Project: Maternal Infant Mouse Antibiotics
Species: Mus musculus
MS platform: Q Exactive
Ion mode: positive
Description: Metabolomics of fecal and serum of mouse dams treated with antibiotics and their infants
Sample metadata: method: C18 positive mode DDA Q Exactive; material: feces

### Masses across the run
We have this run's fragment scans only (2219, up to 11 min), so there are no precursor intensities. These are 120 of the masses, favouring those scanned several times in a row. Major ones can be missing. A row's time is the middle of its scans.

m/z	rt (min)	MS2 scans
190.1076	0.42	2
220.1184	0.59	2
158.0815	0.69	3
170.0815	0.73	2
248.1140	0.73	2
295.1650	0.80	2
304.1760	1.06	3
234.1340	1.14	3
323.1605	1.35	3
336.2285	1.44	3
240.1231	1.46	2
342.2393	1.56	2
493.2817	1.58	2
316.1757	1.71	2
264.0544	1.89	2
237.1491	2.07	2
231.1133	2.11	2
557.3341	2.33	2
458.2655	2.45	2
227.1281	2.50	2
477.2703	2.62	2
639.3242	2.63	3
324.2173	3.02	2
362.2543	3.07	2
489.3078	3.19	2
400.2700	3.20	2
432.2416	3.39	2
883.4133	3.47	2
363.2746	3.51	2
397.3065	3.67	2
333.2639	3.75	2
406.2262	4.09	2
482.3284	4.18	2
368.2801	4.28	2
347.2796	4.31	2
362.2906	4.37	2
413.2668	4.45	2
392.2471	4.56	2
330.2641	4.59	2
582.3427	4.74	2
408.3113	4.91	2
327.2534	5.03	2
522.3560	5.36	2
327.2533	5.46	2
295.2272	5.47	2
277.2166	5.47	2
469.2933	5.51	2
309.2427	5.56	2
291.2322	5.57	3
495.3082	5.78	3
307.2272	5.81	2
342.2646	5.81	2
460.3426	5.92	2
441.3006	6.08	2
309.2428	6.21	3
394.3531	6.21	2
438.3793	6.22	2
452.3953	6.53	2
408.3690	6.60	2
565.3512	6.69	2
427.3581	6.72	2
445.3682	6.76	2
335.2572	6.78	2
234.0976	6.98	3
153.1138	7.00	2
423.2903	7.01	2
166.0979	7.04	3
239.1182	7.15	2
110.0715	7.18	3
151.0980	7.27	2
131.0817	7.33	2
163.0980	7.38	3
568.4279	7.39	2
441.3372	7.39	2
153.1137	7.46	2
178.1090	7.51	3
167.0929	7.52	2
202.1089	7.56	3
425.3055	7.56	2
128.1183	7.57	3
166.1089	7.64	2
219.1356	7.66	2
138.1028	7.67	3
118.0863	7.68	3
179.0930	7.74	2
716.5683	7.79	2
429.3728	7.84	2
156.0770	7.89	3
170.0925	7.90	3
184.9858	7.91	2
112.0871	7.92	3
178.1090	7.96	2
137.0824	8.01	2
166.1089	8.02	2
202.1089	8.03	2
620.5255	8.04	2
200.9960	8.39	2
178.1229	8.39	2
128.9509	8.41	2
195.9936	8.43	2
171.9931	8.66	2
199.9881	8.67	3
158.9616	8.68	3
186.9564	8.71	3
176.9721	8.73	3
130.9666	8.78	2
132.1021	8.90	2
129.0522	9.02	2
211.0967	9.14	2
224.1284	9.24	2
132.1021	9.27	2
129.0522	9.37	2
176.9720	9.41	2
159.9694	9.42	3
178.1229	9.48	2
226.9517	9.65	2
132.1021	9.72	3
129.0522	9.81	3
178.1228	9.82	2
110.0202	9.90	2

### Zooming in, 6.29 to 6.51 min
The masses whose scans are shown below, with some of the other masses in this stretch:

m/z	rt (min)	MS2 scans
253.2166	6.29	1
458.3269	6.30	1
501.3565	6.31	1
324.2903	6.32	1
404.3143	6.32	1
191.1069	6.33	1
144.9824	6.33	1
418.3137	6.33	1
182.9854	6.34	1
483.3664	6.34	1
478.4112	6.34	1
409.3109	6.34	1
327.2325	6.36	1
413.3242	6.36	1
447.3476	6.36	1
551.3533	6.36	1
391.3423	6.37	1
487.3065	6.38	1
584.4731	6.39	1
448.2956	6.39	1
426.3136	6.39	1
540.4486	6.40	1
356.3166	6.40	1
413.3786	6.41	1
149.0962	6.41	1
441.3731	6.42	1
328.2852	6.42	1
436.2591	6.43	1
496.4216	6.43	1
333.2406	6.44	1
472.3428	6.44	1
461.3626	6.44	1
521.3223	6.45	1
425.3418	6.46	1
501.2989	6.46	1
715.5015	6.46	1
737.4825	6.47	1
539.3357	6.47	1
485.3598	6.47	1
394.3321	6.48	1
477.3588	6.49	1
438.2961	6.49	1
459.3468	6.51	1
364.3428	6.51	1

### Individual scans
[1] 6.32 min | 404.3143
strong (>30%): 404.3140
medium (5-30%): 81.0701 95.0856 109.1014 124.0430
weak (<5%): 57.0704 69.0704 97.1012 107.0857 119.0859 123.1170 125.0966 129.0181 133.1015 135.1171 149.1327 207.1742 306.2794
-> Low-mass fragments fit 149.1327 C11H17+, 135.1171 C10H15+, 133.1015 C10H13+, 125.0966 C8H13O+, 123.1170 C9H15+, 119.0859 C9H11+, 109.1014 C8H13+, 107.0857 C8H11+, 97.1012 C7H13+, 95.0856 C7H11+, 81.0701 C6H9+, 69.0704 C5H9+, 57.0704 C4H9+.

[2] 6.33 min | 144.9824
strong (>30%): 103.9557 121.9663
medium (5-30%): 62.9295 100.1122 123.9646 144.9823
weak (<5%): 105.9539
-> Reads as inorganic or metal-containing ion.

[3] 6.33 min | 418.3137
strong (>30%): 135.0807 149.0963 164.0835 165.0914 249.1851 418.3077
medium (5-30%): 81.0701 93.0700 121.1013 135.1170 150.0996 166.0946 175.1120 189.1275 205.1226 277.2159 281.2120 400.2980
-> Ion formula probably C20H45NNaO6+. This ion alone may not settle the call.
Peak assignments: m/z 81.0701 C6H9+ | m/z 93.0700 C7H9+ | m/z 135.0807 C9H11O+ | m/z 135.1170 C10H15+ | m/z 149.0963 C10H13O+ | m/z 165.0914 C10H13O2+ | m/z 175.1120 C12H15O+ | m/z 189.1275 C13H17O+ | m/z 277.2159 C18H29O2+ | m/z 281.2120 C17H29O3+

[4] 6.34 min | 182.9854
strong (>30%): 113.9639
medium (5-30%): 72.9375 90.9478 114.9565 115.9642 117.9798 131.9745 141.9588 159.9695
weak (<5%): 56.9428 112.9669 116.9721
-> Reads as inorganic or metal-containing ion.

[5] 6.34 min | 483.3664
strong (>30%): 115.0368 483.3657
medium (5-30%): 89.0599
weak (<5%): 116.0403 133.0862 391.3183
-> C26H52NaO6+; most likely C26H52O6 as [M+Na]+. No structure assigned.
Peak assignments: m/z 115.0368 C3H8NaO3+ | m/z 391.3183 C23H44NaO3+ | m/z 483.3657 C26H52NaO6+ (precursor)

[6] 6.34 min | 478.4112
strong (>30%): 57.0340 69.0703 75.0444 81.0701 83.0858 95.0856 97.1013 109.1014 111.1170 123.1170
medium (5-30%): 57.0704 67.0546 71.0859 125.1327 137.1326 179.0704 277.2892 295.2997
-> Appears at about the same time as scan 5, and together they fit one molecule, C26H52O6, as [M+Na]+ there and [M+NH4]+ here. That would make the ion C26H56NO6+.
Peak assignments: m/z 57.0340 C3H5O+ | m/z 57.0704 C4H9+ | m/z 67.0546 C5H7+ | m/z 69.0703 C5H9+ | m/z 71.0859 C5H11+ | m/z 75.0444 C3H7O2+ | m/z 81.0701 C6H9+ | m/z 83.0858 C6H11+ | m/z 95.0856 C7H11+ | m/z 97.1013 C7H13+ | m/z 109.1014 C8H13+ | m/z 111.1170 C8H15+ | m/z 123.1170 C9H15+ | m/z 125.1327 C9H17+ | m/z 137.1326 C10H17+

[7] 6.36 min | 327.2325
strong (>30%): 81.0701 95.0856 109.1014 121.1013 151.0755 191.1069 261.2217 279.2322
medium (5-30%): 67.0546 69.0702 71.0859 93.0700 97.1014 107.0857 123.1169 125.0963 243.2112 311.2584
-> Low-mass fragments fit 151.0755 C9H11O2+, 125.0963 C8H13O+, 123.1169 C9H15+, 109.1014 C8H13+, 107.0857 C8H11+, 97.1014 C7H13+, 95.0856 C7H11+, 93.0700 C7H9+, 81.0701 C6H9+, 71.0859 C5H11+, 69.0702 C5H9+, 67.0546 C5H7+.

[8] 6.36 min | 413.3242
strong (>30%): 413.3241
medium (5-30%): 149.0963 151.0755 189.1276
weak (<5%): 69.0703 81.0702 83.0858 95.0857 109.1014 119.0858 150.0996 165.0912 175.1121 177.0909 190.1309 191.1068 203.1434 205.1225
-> Composition C22H46NaO5+; not identified further. This ion alone may not settle the call.

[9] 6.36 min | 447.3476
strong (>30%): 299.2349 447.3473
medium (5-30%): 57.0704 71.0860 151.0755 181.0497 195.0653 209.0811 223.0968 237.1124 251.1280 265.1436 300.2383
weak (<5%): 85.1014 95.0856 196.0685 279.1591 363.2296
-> Composition C28H47O4+; not identified further. A better scan would help confirm this.
Peak assignments: m/z 57.0704 C4H9+ | m/z 71.0860 C5H11+ | m/z 85.1014 C6H13+ | m/z 95.0856 C7H11+ | m/z 151.0755 C9H11O2+ | m/z 181.0497 C9H9O4+ | m/z 195.0653 C10H11O4+ | m/z 209.0811 C11H13O4+ | m/z 223.0968 C12H15O4+ | m/z 237.1124 C13H17O4+ | m/z 251.1280 C14H19O4+ | m/z 265.1436 C15H21O4+ | m/z 279.1591 C16H23O4+ | m/z 447.3473 C28H47O4+ (precursor)

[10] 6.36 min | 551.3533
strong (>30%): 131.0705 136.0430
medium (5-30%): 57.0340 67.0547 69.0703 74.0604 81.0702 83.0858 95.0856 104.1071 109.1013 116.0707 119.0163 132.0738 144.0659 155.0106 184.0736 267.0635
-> Low-mass fragments fit 144.0659 C6H10NO3+, 131.0705 C6H11O3+, 116.0707 C5H10NO2+, 109.1013 C8H13+, 104.1071 C5H14NO+, 95.0856 C7H11+, 83.0858 C6H11+, 81.0702 C6H9+, 74.0604 C3H8NO+, 69.0703 C5H9+, 67.0547 C5H7+, 57.0340 C3H5O+.

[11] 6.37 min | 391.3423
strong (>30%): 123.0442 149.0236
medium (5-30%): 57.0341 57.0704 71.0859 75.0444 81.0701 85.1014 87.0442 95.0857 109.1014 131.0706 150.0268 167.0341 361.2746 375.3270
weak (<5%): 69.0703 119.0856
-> Composition C22H47O5+; not identified further. A better scan would help confirm this.

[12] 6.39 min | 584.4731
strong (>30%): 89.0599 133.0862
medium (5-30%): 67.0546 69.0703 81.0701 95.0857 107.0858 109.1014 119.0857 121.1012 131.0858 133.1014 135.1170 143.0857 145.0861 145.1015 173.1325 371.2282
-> [M+NH4]+ of C30H62O9; a weak lead is CCCCCCCCCCCCCCOCCOCCOCCOCCOCCOCCOCCOCCO or something close to it. A better scan would help confirm this.
Peak assignments: m/z 67.0546 C5H7+ | m/z 69.0703 C5H9+ | m/z 81.0701 C6H9+ | m/z 89.0599 C4H9O2+ | m/z 95.0857 C7H11+ | m/z 107.0858 C8H11+ | m/z 109.1014 C8H13+ | m/z 119.0857 C9H11+ | m/z 131.0858 C10H11+ | m/z 133.0862 C6H13O3+ | m/z 133.1014 C10H13+ | m/z 135.1170 C10H15+ | m/z 143.0857 C11H11+ | m/z 145.0861 C7H13O3+ | m/z 145.1015 C11H13+ | m/z 173.1325 C13H17+ | m/z 371.2282 C16H35O9+
Structure candidates for C30H62O9 [M+NH4]+, most likely first: CCCCCCCCCCCCCCOCCOCCOCCOCCOCCOCCOCCOCCO (0.28) | other (0.72)

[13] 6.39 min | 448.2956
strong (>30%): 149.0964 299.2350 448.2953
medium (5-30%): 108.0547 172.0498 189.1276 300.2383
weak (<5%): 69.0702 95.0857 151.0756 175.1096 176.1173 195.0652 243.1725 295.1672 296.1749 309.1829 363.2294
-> Low-mass fragments fit 151.0756 C9H11O2+, 149.0964 C10H13O+.

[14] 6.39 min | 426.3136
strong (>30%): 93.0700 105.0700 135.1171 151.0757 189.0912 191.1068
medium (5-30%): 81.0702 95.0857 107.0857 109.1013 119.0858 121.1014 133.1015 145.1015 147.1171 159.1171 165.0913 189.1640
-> Low-mass fragments fit 165.0913 C10H13O2+, 159.1171 C12H15+, 151.0757 C9H11O2+, 147.1171 C11H15+, 145.1015 C11H13+, 135.1171 C10H15+, 133.1015 C10H13+, 119.0858 C9H11+, 109.1013 C8H13+, 107.0857 C8H11+, 105.0700 C8H9+, 95.0857 C7H11+, 93.0700 C7H9+, 81.0702 C6H9+. Candidate ion formulas, none certain: C24H45NO3P+ 0.20.

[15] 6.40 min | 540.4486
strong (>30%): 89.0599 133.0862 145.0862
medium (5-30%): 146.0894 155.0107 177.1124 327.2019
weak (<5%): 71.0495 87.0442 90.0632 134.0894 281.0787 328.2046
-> [M+NH4]+ of C28H58O8; a weak lead is CCCCCCCCCCCCCCOCCOCCOCCOCCOCCOCCOCCO or something close to it. Class: Organooxygen compounds. A better scan would help confirm this.
Peak assignments: m/z 71.0495 C4H7O+ | m/z 145.0862 C7H13O3+ | m/z 327.2019 C14H31O8+

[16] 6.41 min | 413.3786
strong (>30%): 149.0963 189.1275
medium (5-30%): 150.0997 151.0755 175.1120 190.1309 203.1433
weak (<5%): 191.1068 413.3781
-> [M+H-H2O]+ of C29H50O2; a weak lead is alpha-Tocopherol, Cc1c(C)c2c(c(C)c1O)CCC(C)(CCCC(C)CCCC(C)CCCC(C)C)O2 or something close to it. Class: Prenol lipids.
Peak assignments: m/z 149.0963 C10H13O+ | m/z 175.1120 C12H15O+ | m/z 189.1275 C13H17O+ | m/z 203.1433 C14H19O+ | m/z 413.3781 C29H49O+ (precursor)

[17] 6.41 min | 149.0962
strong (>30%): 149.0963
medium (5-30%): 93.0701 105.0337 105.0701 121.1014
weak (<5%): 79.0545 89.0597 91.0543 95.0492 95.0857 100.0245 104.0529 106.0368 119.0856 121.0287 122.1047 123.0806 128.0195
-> Composition C10H13O+; not identified further.
Peak assignments: m/z 79.0545 C6H7+ | m/z 91.0543 C7H7+ | m/z 93.0701 C7H9+ | m/z 95.0492 C6H7O+ | m/z 95.0857 C7H11+ | m/z 105.0337 C7H5O+ | m/z 105.0701 C8H9+ | m/z 119.0856 C9H11+ | m/z 123.0806 C8H11O+ | m/z 149.0963 C10H13O+ (precursor)
Structure candidates for C10H12O [M+H]+, most likely first: Mesitaldehyde, Cc1cc(C)c(C=O)c(C)c1 (0.11) | Cuminaldehyde, CC(C)c1ccc(C=O)cc1 (0.03) | 2,4,5-trimethylbenzaldehyde, Cc1cc(C)c(C=O)cc1C (0.03) | other (0.83)

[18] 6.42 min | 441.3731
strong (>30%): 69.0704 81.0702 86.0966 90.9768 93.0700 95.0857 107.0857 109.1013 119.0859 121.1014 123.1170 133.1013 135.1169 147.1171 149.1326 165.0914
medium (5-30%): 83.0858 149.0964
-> Low-mass fragments fit 165.0914 C10H13O2+, 149.1326 C11H17+, 149.0964 C10H13O+, 147.1171 C11H15+, 135.1169 C10H15+, 133.1013 C10H13+, 123.1170 C9H15+, 119.0859 C9H11+, 109.1013 C8H13+, 107.0857 C8H11+, 95.0857 C7H11+, 93.0700 C7H9+, 86.0966 C5H12N+, 83.0858 C6H11+, 81.0702 C6H9+, 69.0704 C5H9+. Possible markers: 86.0966 (leucine or isoleucine immonium).

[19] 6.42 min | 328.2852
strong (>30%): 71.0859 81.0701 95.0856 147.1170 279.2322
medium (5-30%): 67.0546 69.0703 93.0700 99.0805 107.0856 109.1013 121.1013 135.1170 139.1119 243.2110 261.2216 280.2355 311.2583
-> C19H38NO3+; most likely C19H34O3 as [M+NH4]+. No structure assigned.
Peak assignments: m/z 67.0546 C5H7+ | m/z 69.0703 C5H9+ | m/z 71.0859 C5H11+ | m/z 81.0701 C6H9+ | m/z 93.0700 C7H9+ | m/z 95.0856 C7H11+ | m/z 99.0805 C6H11O+ | m/z 107.0856 C8H11+ | m/z 109.1013 C8H13+ | m/z 135.1170 C10H15+ | m/z 139.1119 C9H15O+ | m/z 147.1170 C11H15+ | m/z 243.2110 C18H27+ | m/z 261.2216 C18H29O+ | m/z 279.2322 C18H31O2+ | m/z 311.2583 C19H35O3+

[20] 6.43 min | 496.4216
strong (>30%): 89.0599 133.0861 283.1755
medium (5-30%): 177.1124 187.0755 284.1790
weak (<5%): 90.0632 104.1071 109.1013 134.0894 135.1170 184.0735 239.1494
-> C26H58NO7+; most likely C26H54O7 as [M+NH4]+. No structure assigned.
Peak assignments: m/z 283.1755 C12H27O7+

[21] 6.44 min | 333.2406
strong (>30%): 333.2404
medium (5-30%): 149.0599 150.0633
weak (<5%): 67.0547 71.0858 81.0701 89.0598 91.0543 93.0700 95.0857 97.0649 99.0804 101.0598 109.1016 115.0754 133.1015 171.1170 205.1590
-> Appears at about the same time as scan 19, and the two masses fit one molecule, C19H34O3, as [M+NH4]+ there and [M+Na]+ here. That would make the ion C19H34NaO3+.

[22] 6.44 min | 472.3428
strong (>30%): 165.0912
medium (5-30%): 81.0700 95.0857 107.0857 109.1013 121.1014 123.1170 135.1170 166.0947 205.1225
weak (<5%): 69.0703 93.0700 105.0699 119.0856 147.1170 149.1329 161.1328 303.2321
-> Ion formula probably C29H46NO4+.
Peak assignments: m/z 81.0700 C6H9+ | m/z 95.0857 C7H11+ | m/z 107.0857 C8H11+ | m/z 109.1013 C8H13+ | m/z 119.0856 C9H11+ | m/z 123.1170 C9H15+ | m/z 135.1170 C10H15+ | m/z 165.0912 C10H13O2+ | m/z 205.1225 C13H17O2+

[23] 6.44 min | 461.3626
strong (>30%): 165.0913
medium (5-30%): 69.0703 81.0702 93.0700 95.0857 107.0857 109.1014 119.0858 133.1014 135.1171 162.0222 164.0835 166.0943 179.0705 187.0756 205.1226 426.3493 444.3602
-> C29H49O4+; most likely C29H48O4 as [M+H]+. No structure assigned. Class: Prenol lipids.
Peak assignments: m/z 69.0703 C5H9+ | m/z 81.0702 C6H9+ | m/z 93.0700 C7H9+ | m/z 95.0857 C7H11+ | m/z 107.0857 C8H11+ | m/z 109.1014 C8H13+ | m/z 119.0858 C9H11+ | m/z 133.1014 C10H13+ | m/z 135.1171 C10H15+ | m/z 164.0835 C10H12O2+• | m/z 165.0913 C10H13O2+ | m/z 179.0705 C10H11O3+ | m/z 187.0756 C12H11O2+ | m/z 205.1226 C13H17O2+ | m/z 444.3602 C29H48O3+•

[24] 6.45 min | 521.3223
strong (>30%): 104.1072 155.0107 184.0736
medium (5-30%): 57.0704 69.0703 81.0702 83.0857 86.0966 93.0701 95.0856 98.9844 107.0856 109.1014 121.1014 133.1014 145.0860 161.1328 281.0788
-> Low-mass fragments fit 161.1328 C12H17+, 145.0860 C7H13O3+, 133.1014 C10H13+, 109.1014 C8H13+, 107.0856 C8H11+, 104.1072 C5H14NO+, 95.0856 C7H11+, 93.0701 C7H9+, 86.0966 C5H12N+, 83.0857 C6H11+, 81.0702 C6H9+, 69.0703 C5H9+, 57.0704 C4H9+. Possible markers: 104.1072 (choline).

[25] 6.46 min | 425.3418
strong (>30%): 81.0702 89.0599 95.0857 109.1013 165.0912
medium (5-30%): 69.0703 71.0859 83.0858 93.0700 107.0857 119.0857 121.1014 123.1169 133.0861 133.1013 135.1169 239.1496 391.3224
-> C29H45O2+; most likely C29H44O2 as [M+H]+. No structure assigned. Class: Prenol lipids.
Peak assignments: m/z 69.0703 C5H9+ | m/z 71.0859 C5H11+ | m/z 81.0702 C6H9+ | m/z 83.0858 C6H11+ | m/z 93.0700 C7H9+ | m/z 95.0857 C7H11+ | m/z 107.0857 C8H11+ | m/z 109.1013 C8H13+ | m/z 119.0857 C9H11+ | m/z 123.1169 C9H15+ | m/z 133.1013 C10H13+ | m/z 135.1169 C10H15+ | m/z 165.0912 C10H13O2+
Structure candidates, most likely first: alpha-Tocotrienol, CC(C)=CCCC(C)=CCCC(C)=CCCC1(C)CCc2c(C)c(O)c(C)c(C)c2O1 as [M+H]+ (0.50) | C=C(CCC=C(C)CCC=C(C)CCC=C(C)C)CCc1c(C)c(O)c(C)c(C)c1O as [M+H]+ (0.07) | CC(C)=CCCC(C)=CCCC(C)=CCCC(C)(O)CCc1c(C)c(O)c(C)c(C)c1O as [M+H-H2O]+ (0.05) | C=CC(=C(C)CCC=C(C)CCCC(C)C)C1(C)CCc2c(C)c(O)c(C)c(C)c2O1 as [M+H]+ (0.04) | CC(C)=CCCC(C)=CCCC(C)=CCCC(C)(O)CCc1c(C)c(C)c(O)c(O)c1C as [M+H-H2O]+ (0.04) | other (0.30)

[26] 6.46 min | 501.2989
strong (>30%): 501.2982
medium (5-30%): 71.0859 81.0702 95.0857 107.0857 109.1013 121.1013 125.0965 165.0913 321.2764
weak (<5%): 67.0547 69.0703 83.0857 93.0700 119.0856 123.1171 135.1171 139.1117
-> C31H42NaO4+; most likely C31H42O4 as [M+Na]+. No structure assigned. This ion alone may not settle the call.
Peak assignments: m/z 67.0547 C5H7+ | m/z 69.0703 C5H9+ | m/z 71.0859 C5H11+ | m/z 81.0702 C6H9+ | m/z 83.0857 C6H11+ | m/z 93.0700 C7H9+ | m/z 95.0857 C7H11+ | m/z 107.0857 C8H11+ | m/z 109.1013 C8H13+ | m/z 119.0856 C9H11+ | m/z 123.1171 C9H15+ | m/z 125.0965 C8H13O+ | m/z 135.1171 C10H15+ | m/z 139.1117 C9H15O+ | m/z 165.0913 C10H13O2+ | m/z 501.2982 C31H42NaO4+ (precursor)

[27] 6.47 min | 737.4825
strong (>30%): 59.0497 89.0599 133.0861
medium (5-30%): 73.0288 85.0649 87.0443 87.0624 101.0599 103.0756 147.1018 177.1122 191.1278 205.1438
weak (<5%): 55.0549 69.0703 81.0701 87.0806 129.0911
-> C40H66N4NaO7+; most likely C40H66N4O7 as [M+Na]+. No structure assigned. Class: Polypeptides. This ion alone may not settle the call.
Peak assignments: m/z 55.0549 C4H7+ | m/z 59.0497 C3H7O+ | m/z 69.0703 C5H9+ | m/z 73.0288 C3H5O2+ | m/z 81.0701 C6H9+ | m/z 85.0649 C5H9O+ | m/z 87.0443 C4H7O2+ | m/z 87.0806 C5H11O+ | m/z 101.0599 C5H9O2+ | m/z 103.0756 C5H11O2+ | m/z 129.0911 C7H13O2+ | m/z 147.1018 C7H15O3+ | m/z 205.1438 C10H21O4+

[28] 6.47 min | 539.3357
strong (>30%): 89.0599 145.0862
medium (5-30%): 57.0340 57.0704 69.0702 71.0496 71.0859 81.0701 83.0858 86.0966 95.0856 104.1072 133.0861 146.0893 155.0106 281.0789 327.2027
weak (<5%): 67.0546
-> Ion formula probably C26H52O9P+.
Peak assignments: m/z 57.0340 C3H5O+ | m/z 57.0704 C4H9+ | m/z 67.0546 C5H7+ | m/z 69.0702 C5H9+ | m/z 71.0496 C4H7O+ | m/z 71.0859 C5H11+ | m/z 81.0701 C6H9+ | m/z 83.0858 C6H11+ | m/z 89.0599 C4H9O2+ | m/z 95.0856 C7H11+ | m/z 133.0861 C6H13O3+ | m/z 145.0862 C7H13O3+ | m/z 155.0106 C3H8O5P+ | m/z 281.0789 C10H18O7P+

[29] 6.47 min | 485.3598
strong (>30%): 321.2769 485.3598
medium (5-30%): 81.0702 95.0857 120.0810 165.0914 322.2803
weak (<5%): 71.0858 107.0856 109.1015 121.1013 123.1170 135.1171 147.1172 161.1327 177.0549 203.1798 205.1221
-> Ion formula probably C26H49N2O6+. This ion alone may not settle the call.

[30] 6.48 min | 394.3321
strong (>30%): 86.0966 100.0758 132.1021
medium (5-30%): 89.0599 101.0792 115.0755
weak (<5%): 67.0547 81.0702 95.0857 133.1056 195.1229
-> Likely the lipid FA 18:2 amide of leucine (C24H43NO3, [M+H]+).
Peak assignments: m/z 81.0702 C6H9+ | m/z 86.0966 C5H12N+ | m/z 95.0857 C7H11+ | m/z 100.0758 C5H10NO+ | m/z 115.0755 C6H11O2+ | m/z 132.1021 C6H14NO2+

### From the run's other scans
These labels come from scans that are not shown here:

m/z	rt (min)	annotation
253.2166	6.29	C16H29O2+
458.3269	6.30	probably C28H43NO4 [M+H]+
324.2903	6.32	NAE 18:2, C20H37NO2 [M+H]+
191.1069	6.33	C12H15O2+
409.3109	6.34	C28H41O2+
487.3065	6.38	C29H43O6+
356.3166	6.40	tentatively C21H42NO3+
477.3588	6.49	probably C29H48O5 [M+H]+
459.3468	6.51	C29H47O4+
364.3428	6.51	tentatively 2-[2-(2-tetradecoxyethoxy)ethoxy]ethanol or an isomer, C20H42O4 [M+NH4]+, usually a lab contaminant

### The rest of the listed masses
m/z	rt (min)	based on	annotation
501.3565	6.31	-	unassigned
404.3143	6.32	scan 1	unassigned
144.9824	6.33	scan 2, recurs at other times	probably an inorganic or metal-containing ion (perhaps background, or a peak's tail)
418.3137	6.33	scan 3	tentatively C20H45NNaO6+
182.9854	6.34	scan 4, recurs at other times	probably an inorganic or metal-containing ion (perhaps background, or a peak's tail)
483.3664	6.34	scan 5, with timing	probably [M+Na]+ of the molecule that gives 478.4112 (C26H52O6)
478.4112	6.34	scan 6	probably C26H52O6 [M+NH4]+
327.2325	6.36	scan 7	unassigned
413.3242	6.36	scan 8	probably C22H46NaO5+
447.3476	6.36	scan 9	probably C28H47O4+
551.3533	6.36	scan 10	unassigned
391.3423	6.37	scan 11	probably C22H47O5+
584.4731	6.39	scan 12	tentatively CCCCCCCCCCCCCCOCCOCCOCCOCCOCCOCCOCCOCCO or an isomer, C30H62O9 [M+NH4]+, usually a lab contaminant
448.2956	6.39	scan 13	unassigned
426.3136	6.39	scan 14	unassigned
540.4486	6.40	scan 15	tentatively CCCCCCCCCCCCCCOCCOCCOCCOCCOCCOCCOCCO or an isomer, C28H58O8 [M+NH4]+, usually a lab contaminant
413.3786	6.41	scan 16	tentatively alpha-Tocopherol or an isomer, C29H50O2 [M+H-H2O]+
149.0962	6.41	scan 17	C10H13O+
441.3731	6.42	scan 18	unassigned
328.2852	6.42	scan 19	probably C19H34O3 [M+NH4]+
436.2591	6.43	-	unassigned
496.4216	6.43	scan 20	probably C26H54O7 [M+NH4]+, in a PEG-type series, so probably a contaminant
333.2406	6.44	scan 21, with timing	probably [M+Na]+ of the molecule that gives 328.2852 (C19H34O3)
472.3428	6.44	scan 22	tentatively C29H46NO4+
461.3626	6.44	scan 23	probably C29H48O4 [M+H]+
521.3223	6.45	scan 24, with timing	probably [M+2Na-H]+ of the molecule that gives 477.3588 (C29H48O5)
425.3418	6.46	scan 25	probably C29H44O2 [M+H]+
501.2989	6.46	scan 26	probably C31H42O4 [M+Na]+
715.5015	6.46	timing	probably [M+H]+ of the molecule that gives 737.4825 (C40H66N4O7)
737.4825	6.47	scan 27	probably C40H66N4O7 [M+Na]+
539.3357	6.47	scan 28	tentatively C26H52O9P+
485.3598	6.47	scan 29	tentatively C26H49N2O6+
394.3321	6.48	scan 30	likely FA 18:2 amide of leucine, C24H43NO3 [M+H]+
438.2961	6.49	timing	probably [M+2Na-H]+ of the molecule that gives 394.3321 (likely FA 18:2 amide of leucine)

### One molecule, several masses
- At 6.34 min, 2 masses probably come from one molecule, C26H52O6: 478.4112 [M+NH4]+ and 483.3664 [M+Na]+.
- At 6.42 min, 2 masses probably come from one molecule, C19H34O3: 328.2852 [M+NH4]+ and 333.2406 [M+Na]+.
- At 6.47 min, 2 masses probably come from one molecule, C40H66N4O7: 737.4825 [M+Na]+ and 715.5015 [M+H]+.
- At 6.48 min, 2 masses probably come from one molecule, likely FA 18:2 amide of leucine (C24H43NO3): 394.3321 [M+H]+ and 438.2961 [M+2Na-H]+.
- At 6.49 min, 2 masses probably come from one molecule, C29H48O5: 477.3588 [M+H]+ and 521.3223 [M+2Na-H]+.